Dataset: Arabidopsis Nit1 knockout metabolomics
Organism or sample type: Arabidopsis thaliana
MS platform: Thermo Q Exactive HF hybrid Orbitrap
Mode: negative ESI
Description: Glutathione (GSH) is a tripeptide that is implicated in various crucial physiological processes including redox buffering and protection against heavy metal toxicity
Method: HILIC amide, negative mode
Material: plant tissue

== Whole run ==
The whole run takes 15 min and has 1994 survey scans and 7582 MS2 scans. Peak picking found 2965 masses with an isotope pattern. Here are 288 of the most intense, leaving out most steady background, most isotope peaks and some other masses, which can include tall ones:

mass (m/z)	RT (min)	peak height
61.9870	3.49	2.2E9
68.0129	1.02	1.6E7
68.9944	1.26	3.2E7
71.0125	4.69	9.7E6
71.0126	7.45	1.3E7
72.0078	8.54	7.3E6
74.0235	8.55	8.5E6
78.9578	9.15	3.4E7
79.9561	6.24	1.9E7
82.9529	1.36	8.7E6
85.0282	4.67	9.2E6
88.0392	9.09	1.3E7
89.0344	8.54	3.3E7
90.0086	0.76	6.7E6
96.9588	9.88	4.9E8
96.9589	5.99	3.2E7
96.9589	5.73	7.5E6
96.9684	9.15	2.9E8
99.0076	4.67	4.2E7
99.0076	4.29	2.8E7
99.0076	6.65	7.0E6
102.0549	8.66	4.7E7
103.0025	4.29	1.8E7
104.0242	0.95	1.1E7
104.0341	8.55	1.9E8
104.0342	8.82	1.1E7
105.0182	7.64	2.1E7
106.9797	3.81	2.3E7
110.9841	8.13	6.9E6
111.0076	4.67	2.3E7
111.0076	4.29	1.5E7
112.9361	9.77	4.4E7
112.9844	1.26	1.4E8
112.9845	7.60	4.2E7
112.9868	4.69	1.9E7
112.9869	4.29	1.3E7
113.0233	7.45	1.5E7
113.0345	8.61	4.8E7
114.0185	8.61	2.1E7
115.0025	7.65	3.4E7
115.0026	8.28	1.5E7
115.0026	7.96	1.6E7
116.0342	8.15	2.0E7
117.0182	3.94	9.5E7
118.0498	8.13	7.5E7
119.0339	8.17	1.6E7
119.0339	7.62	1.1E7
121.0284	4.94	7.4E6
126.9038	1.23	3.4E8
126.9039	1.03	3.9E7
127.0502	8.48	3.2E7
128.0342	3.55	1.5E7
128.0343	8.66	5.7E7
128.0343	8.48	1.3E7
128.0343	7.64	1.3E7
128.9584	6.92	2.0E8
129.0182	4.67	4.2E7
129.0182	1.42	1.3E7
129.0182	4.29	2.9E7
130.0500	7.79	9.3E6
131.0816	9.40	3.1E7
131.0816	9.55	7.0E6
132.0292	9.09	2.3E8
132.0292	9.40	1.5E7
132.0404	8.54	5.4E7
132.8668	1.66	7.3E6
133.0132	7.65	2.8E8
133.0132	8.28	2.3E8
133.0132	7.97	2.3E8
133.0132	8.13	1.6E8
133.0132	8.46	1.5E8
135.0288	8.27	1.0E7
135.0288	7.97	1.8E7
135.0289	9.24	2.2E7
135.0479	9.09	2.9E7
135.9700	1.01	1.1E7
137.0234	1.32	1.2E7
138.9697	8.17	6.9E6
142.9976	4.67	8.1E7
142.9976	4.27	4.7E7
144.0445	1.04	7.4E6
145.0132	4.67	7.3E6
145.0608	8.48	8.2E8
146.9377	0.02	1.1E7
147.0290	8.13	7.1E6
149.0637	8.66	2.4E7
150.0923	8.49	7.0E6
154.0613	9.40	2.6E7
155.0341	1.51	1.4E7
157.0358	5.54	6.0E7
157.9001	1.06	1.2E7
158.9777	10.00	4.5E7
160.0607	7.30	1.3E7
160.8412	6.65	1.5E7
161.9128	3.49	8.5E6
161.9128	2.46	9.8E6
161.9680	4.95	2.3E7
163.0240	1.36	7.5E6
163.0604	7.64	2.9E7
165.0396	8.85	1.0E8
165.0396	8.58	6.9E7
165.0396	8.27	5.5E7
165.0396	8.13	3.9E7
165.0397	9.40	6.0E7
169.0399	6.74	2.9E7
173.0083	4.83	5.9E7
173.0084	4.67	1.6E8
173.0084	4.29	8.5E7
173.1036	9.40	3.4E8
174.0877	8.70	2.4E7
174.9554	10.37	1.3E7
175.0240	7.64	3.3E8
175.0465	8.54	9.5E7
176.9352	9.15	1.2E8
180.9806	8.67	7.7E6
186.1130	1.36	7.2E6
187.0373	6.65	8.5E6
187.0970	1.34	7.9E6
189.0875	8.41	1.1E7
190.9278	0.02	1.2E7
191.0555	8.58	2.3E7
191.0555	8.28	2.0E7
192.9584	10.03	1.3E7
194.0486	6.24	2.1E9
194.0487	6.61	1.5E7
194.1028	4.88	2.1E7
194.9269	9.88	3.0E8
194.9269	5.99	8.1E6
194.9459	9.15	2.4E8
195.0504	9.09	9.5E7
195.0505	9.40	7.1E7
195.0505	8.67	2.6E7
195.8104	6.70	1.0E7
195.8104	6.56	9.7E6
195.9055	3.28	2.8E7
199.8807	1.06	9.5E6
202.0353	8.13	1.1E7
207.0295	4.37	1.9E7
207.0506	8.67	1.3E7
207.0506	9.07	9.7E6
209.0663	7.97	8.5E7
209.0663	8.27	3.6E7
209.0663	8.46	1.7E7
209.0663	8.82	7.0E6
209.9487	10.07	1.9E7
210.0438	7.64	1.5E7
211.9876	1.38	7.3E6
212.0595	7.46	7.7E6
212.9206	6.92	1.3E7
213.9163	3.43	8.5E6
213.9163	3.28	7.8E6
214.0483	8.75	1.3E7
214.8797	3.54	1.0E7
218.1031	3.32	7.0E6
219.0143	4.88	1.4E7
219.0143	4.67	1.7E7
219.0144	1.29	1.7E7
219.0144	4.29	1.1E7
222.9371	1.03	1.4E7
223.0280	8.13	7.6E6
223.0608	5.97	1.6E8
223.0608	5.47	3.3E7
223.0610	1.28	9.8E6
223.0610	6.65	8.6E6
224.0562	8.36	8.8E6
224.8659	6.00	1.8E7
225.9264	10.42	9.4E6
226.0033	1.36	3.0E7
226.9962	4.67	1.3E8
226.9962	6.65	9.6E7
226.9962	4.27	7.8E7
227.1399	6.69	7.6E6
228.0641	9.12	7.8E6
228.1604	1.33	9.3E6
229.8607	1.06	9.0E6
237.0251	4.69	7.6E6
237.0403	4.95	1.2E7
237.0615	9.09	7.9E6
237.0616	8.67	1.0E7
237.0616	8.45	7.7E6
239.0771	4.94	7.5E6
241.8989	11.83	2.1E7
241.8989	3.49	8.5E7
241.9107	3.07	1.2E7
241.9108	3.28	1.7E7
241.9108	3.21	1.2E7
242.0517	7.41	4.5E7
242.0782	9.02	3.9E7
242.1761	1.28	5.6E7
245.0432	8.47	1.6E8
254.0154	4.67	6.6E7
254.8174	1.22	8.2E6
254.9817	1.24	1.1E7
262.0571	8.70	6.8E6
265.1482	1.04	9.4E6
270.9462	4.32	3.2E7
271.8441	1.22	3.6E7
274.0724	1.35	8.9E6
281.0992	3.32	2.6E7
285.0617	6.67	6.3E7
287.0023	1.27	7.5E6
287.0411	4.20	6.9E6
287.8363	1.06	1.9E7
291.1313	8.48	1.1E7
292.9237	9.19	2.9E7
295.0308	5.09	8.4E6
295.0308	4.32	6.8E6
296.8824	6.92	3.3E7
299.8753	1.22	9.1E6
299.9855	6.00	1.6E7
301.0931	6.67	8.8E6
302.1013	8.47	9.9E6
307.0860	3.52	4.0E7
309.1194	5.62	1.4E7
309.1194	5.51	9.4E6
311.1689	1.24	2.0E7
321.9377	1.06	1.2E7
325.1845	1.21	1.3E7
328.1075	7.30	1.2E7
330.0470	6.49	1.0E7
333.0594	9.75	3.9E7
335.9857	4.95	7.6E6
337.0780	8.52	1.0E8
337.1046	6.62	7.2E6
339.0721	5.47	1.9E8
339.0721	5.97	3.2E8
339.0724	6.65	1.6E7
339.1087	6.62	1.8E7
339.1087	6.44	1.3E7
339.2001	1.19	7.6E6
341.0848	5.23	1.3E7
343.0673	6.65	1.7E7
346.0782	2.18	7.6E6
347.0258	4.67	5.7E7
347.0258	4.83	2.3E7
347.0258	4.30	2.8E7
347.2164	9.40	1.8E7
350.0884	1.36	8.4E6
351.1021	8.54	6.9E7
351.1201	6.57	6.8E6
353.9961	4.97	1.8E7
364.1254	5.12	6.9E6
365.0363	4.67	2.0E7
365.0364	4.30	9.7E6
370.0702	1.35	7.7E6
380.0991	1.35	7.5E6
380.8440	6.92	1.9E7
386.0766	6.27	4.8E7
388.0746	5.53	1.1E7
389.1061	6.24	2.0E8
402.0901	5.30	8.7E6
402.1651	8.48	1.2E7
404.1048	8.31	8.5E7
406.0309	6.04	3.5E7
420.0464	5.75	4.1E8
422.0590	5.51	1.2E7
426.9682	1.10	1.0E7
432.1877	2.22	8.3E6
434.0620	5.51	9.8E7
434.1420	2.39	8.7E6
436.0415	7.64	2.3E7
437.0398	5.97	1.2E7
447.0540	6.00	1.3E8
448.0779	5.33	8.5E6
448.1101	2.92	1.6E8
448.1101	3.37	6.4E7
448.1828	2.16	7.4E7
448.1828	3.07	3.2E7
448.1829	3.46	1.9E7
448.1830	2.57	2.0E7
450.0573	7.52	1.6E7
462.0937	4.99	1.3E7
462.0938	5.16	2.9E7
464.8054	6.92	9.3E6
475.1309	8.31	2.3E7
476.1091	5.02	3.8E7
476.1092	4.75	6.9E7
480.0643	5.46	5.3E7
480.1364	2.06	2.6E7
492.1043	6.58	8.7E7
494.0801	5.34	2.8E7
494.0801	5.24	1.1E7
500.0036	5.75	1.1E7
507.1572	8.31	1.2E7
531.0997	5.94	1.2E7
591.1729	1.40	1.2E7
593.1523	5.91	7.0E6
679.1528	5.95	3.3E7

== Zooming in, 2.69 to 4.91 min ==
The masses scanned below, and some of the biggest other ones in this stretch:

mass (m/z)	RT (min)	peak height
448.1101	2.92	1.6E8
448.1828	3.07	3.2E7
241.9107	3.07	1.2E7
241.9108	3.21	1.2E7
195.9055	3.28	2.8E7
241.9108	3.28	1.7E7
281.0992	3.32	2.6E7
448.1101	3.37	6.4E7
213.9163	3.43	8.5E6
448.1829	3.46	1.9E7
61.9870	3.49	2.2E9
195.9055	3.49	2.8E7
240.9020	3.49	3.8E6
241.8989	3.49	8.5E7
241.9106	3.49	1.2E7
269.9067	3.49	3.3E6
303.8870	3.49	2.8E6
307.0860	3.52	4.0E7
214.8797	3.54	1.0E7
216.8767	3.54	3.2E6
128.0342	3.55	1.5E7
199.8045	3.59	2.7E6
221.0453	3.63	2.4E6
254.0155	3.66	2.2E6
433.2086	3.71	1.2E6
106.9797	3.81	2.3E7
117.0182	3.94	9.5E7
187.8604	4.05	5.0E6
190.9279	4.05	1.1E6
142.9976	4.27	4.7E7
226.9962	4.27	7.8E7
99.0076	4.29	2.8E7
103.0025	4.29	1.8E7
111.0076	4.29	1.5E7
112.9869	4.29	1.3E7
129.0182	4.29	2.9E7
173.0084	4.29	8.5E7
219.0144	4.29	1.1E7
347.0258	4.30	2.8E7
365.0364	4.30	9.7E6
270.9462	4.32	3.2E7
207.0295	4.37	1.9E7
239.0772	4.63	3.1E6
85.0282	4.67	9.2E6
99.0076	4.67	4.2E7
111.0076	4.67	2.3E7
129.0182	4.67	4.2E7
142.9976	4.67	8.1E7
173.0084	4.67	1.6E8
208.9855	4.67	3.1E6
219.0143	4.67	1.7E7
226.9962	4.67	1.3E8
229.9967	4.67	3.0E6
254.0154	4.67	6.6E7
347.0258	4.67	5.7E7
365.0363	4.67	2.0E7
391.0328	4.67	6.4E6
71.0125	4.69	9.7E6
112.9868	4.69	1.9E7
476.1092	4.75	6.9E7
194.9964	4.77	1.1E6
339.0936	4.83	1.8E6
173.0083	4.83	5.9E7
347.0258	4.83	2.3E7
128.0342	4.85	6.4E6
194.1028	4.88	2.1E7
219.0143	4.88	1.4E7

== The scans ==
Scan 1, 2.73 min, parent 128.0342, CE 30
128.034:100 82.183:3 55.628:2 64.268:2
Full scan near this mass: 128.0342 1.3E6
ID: Ion formula C5H6NO3-; adduct and structure open. A better scan would help confirm this.

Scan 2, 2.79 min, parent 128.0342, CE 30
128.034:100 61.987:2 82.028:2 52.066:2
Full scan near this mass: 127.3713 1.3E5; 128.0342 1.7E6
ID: Tentative composition C5H6NO3-. A better scan would help confirm this. Confidence 0.90.
Fragment ions:
- 82.028 C4H4NO-
- 128.034 C5H6NO3- precursor

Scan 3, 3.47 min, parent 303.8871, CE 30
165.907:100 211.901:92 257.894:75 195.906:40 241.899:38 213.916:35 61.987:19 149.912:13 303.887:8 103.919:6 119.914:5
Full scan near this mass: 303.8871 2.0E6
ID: Likely inorganic or metal-containing ion. Confidence 0.80.

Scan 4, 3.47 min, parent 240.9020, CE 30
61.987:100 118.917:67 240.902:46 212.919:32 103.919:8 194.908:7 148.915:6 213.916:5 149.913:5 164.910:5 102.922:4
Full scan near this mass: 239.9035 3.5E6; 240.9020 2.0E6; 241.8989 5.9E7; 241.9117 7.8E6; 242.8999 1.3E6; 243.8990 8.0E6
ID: Likely inorganic or metal-containing ion. Confidence 0.80.

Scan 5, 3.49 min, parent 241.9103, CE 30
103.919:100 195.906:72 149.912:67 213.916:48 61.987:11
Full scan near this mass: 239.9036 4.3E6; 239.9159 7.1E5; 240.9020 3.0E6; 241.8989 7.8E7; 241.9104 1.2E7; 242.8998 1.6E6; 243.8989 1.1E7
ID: Likely inorganic or metal-containing ion. Confidence 0.80. The spectrum may be mixed.

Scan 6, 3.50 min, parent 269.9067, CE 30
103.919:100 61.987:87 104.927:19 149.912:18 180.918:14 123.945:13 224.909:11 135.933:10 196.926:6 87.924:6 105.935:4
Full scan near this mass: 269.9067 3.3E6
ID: Likely inorganic or metal-containing ion. Confidence 0.80.

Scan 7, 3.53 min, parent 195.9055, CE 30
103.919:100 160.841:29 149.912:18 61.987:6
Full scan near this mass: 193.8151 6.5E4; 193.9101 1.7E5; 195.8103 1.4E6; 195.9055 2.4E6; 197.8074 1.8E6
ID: Likely inorganic or metal-containing ion. Confidence 0.80.

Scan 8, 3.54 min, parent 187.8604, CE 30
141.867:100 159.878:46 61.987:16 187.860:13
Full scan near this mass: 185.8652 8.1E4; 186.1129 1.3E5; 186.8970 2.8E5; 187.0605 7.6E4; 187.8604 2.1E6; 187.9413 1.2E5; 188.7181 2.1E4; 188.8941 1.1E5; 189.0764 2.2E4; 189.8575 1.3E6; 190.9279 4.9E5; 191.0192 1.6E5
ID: Likely inorganic or metal-containing ion. Confidence 0.80.

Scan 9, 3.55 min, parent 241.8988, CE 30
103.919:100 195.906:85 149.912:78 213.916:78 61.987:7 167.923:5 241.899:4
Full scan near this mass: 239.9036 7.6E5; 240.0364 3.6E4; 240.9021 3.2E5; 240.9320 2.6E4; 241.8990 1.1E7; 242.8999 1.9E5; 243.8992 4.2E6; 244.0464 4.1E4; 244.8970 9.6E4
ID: Likely inorganic or metal-containing ion. Confidence 0.80.

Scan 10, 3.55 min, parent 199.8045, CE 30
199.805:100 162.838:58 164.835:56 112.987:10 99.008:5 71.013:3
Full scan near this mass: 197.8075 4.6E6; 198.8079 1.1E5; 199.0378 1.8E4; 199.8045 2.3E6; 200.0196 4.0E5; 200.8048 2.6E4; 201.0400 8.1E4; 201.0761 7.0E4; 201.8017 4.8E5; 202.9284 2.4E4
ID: Likely inorganic or metal-containing ion. Confidence 0.80.

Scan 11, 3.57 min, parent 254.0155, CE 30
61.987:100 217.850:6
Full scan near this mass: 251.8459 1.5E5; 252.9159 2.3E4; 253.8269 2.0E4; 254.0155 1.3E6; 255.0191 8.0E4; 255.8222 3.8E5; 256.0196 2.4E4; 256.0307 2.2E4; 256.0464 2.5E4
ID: Likely inorganic or metal-containing ion. Confidence 0.65.

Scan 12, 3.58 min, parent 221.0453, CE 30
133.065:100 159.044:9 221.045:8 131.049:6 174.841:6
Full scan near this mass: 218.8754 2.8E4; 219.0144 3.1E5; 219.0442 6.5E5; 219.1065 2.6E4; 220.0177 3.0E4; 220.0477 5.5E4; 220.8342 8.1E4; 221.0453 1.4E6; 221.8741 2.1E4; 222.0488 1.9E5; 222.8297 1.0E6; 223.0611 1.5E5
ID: Likely 2-Succinylbenzoate, O=C(O)CCC(=O)c1ccccc1C(=O)O (C11H10O5, [M-H]-). Confidence 0.74. Likely class: Organooxygen compounds.
Fragment ions:
- 131.049 C9H7O-
- 133.065 C9H9O-
- 159.044 C10H7O2-
- 221.045 C11H9O5- precursor
Possible structures for C11H10O5 [M-H]- (probability):
- 2-Succinylbenzoate, O=C(O)CCC(=O)c1ccccc1C(=O)O (0.74)
- not listed (0.26)

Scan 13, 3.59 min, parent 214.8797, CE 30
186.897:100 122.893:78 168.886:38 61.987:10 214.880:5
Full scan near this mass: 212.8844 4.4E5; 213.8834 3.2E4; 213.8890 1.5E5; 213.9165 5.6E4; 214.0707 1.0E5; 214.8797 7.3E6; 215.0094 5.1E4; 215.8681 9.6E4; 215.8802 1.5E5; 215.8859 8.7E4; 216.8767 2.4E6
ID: Likely inorganic or metal-containing ion. Confidence 0.80.

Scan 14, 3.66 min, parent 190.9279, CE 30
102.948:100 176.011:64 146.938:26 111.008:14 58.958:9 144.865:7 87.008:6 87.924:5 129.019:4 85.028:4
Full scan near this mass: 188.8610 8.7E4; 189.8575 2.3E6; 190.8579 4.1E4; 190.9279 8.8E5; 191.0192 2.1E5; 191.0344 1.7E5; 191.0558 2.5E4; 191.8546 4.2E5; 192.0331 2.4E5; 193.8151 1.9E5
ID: Likely inorganic or metal-containing ion. Confidence 0.80.

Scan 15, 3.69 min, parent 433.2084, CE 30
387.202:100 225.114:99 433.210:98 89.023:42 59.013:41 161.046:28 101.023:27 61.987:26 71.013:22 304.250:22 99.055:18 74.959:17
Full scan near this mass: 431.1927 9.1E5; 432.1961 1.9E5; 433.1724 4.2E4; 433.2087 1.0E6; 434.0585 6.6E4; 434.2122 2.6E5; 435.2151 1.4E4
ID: Formula candidates: C21H29N4O6- 0.42. By mass alone: 101.023 C4H5O3-, 89.023 C3H5O3-, 71.013 C3H3O2-, 59.013 C2H3O2-.

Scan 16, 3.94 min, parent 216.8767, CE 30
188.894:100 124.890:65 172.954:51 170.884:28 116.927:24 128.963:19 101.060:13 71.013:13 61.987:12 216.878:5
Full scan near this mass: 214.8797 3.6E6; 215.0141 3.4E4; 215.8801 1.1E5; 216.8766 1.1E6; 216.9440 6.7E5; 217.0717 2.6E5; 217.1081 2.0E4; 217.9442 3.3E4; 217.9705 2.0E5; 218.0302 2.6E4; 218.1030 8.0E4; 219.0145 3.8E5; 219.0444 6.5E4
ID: Likely inorganic or metal-containing ion. Confidence 0.80.

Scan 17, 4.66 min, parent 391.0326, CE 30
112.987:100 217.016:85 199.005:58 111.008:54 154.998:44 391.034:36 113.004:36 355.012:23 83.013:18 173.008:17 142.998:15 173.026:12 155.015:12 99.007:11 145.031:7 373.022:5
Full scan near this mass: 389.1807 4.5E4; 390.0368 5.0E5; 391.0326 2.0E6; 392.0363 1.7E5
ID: By mass alone: 142.998 C5H3O5-, 111.008 C5H3O3-.

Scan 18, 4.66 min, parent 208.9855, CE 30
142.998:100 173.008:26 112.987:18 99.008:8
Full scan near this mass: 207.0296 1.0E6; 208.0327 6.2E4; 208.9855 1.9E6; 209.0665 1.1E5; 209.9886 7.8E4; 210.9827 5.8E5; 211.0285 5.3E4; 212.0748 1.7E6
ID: [M+Cl]- of C6H6O6; best candidate, uncertain: Dehydroascorbic acid, O=C1OC(C(O)CO)C(=O)C1=O. Confidence 0.53.
Fragment ions:
- 99.008 C4H3O3-
- 112.987 C4HO4-
- 142.998 C5H3O5-
- 173.008 C6H5O6-
Possible structures for C6H6O6 [M+Cl]- (probability):
- Dehydroascorbic acid, O=C1OC(C(O)CO)C(=O)C1=O (0.53)
- not listed (0.47)

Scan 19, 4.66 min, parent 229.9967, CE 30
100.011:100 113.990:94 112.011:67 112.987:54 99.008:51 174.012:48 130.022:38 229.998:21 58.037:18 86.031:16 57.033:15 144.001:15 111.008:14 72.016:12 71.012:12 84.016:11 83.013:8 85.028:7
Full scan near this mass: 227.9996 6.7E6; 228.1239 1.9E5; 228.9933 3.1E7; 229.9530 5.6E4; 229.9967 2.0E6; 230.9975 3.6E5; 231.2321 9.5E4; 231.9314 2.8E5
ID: By mass alone: 111.008 C5H3O3-, 99.008 C4H3O3-, 83.013 C4H3O2-, 71.012 C3H3O2-.

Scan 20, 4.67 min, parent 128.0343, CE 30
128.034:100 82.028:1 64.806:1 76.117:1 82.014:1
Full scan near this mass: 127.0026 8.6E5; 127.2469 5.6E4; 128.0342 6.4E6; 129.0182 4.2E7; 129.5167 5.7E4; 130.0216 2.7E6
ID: Tentative composition C5H6NO3-. A better scan would help confirm this.

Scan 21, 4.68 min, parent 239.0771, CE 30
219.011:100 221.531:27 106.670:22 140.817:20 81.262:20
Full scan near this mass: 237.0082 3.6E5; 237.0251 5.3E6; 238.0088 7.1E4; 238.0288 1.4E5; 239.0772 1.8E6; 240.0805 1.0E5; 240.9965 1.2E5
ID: Tentative composition C8H15O8-. A better scan would help confirm this. Some main peaks are unassigned, so the spectrum may be mixed.

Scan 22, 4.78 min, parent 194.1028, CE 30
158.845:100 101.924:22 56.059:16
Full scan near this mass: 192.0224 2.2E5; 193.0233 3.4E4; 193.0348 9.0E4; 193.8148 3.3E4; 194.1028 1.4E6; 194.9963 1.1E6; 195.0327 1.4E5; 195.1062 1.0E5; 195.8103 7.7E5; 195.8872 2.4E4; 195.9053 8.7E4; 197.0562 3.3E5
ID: Tentative composition C7H16NO5-. Some main peaks are unassigned, so the spectrum may be mixed.

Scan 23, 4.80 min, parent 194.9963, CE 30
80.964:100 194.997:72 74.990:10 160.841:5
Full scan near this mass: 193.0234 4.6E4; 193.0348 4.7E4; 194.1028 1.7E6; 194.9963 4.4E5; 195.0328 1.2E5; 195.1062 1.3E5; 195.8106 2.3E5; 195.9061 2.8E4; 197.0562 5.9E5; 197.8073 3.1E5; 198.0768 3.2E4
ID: Likely inorganic or metal-containing ion. Confidence 0.80.

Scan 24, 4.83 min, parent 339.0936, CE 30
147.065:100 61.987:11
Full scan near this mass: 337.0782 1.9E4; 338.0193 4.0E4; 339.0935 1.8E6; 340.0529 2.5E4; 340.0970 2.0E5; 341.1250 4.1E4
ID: Formula candidates: C13H15N4O7- 0.26.

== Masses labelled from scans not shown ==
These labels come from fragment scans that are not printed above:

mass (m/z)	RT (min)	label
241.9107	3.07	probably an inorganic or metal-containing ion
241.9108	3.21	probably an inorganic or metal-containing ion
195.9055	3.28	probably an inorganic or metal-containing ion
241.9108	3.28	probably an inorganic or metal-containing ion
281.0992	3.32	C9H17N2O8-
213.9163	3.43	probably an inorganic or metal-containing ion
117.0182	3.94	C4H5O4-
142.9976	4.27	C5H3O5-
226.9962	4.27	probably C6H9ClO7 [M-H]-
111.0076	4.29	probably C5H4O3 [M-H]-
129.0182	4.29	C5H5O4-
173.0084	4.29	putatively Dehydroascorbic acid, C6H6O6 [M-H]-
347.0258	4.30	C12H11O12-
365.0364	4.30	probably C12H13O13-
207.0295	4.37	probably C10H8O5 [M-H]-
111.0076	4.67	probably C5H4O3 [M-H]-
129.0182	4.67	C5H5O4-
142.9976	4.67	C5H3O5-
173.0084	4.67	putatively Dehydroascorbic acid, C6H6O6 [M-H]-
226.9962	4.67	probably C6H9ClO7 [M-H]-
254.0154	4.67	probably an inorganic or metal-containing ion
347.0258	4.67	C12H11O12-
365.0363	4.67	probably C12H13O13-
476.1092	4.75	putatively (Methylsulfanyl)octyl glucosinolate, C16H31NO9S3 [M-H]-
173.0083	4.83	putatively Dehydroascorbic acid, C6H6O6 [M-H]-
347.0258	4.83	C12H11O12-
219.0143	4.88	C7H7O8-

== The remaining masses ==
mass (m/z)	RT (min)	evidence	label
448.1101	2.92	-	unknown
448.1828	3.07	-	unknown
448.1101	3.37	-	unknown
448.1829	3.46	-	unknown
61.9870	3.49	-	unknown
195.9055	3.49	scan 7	probably an inorganic or metal-containing ion
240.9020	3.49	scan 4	probably an inorganic or metal-containing ion
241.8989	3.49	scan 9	probably an inorganic or metal-containing ion
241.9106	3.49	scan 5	probably an inorganic or metal-containing ion
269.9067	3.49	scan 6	probably an inorganic or metal-containing ion
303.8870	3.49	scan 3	probably an inorganic or metal-containing ion
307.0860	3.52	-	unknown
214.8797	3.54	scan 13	probably an inorganic or metal-containing ion
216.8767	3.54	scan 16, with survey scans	probably an isotope peak of 214.8797
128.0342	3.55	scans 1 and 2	probably C5H6NO3-
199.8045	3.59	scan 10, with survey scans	probably an isotope peak of 197.8075
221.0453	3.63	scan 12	likely 2-Succinylbenzoate, C11H10O5 [M-H]-
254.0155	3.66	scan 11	probably an inorganic or metal-containing ion
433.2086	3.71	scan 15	unknown
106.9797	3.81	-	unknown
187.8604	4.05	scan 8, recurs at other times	probably an inorganic or metal-containing ion (perhaps background, or a peak's tail)
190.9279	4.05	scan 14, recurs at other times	probably an inorganic or metal-containing ion (perhaps background, or a peak's tail)
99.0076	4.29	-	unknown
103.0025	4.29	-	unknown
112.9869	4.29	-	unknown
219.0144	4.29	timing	probably [M+HCOO]- of the molecule that gives 173.0084 (putatively Dehydroascorbic acid)
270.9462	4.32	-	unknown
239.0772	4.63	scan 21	tentatively C8H15O8- (the spectrum may be mixed)
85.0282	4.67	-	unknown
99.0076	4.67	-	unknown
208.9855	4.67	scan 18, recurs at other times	tentatively Dehydroascorbic acid, C6H6O6 [M+Cl]- (perhaps background, or a peak's tail)
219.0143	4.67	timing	probably [M+HCOO]- of the molecule that gives 173.0084 (putatively Dehydroascorbic acid)
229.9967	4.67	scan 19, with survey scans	probably an isotope peak of 226.9962
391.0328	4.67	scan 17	unknown
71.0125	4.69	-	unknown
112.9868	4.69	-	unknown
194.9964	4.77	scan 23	probably an inorganic or metal-containing ion
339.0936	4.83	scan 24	unknown
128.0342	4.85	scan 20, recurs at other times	tentatively C5H6NO3- (perhaps background, or a peak's tail)
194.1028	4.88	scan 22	tentatively C7H16NO5- (the spectrum may be mixed)

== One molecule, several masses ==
- At 4.29 min, 2 masses probably come from one molecule, putatively Dehydroascorbic acid (C6H6O6): 173.0084 [M-H]- and 219.0144 [M+HCOO]-.
- At 4.67 min, 2 masses probably come from one molecule, putatively Dehydroascorbic acid (C6H6O6): 173.0084 [M-H]- and 219.0143 [M+HCOO]-.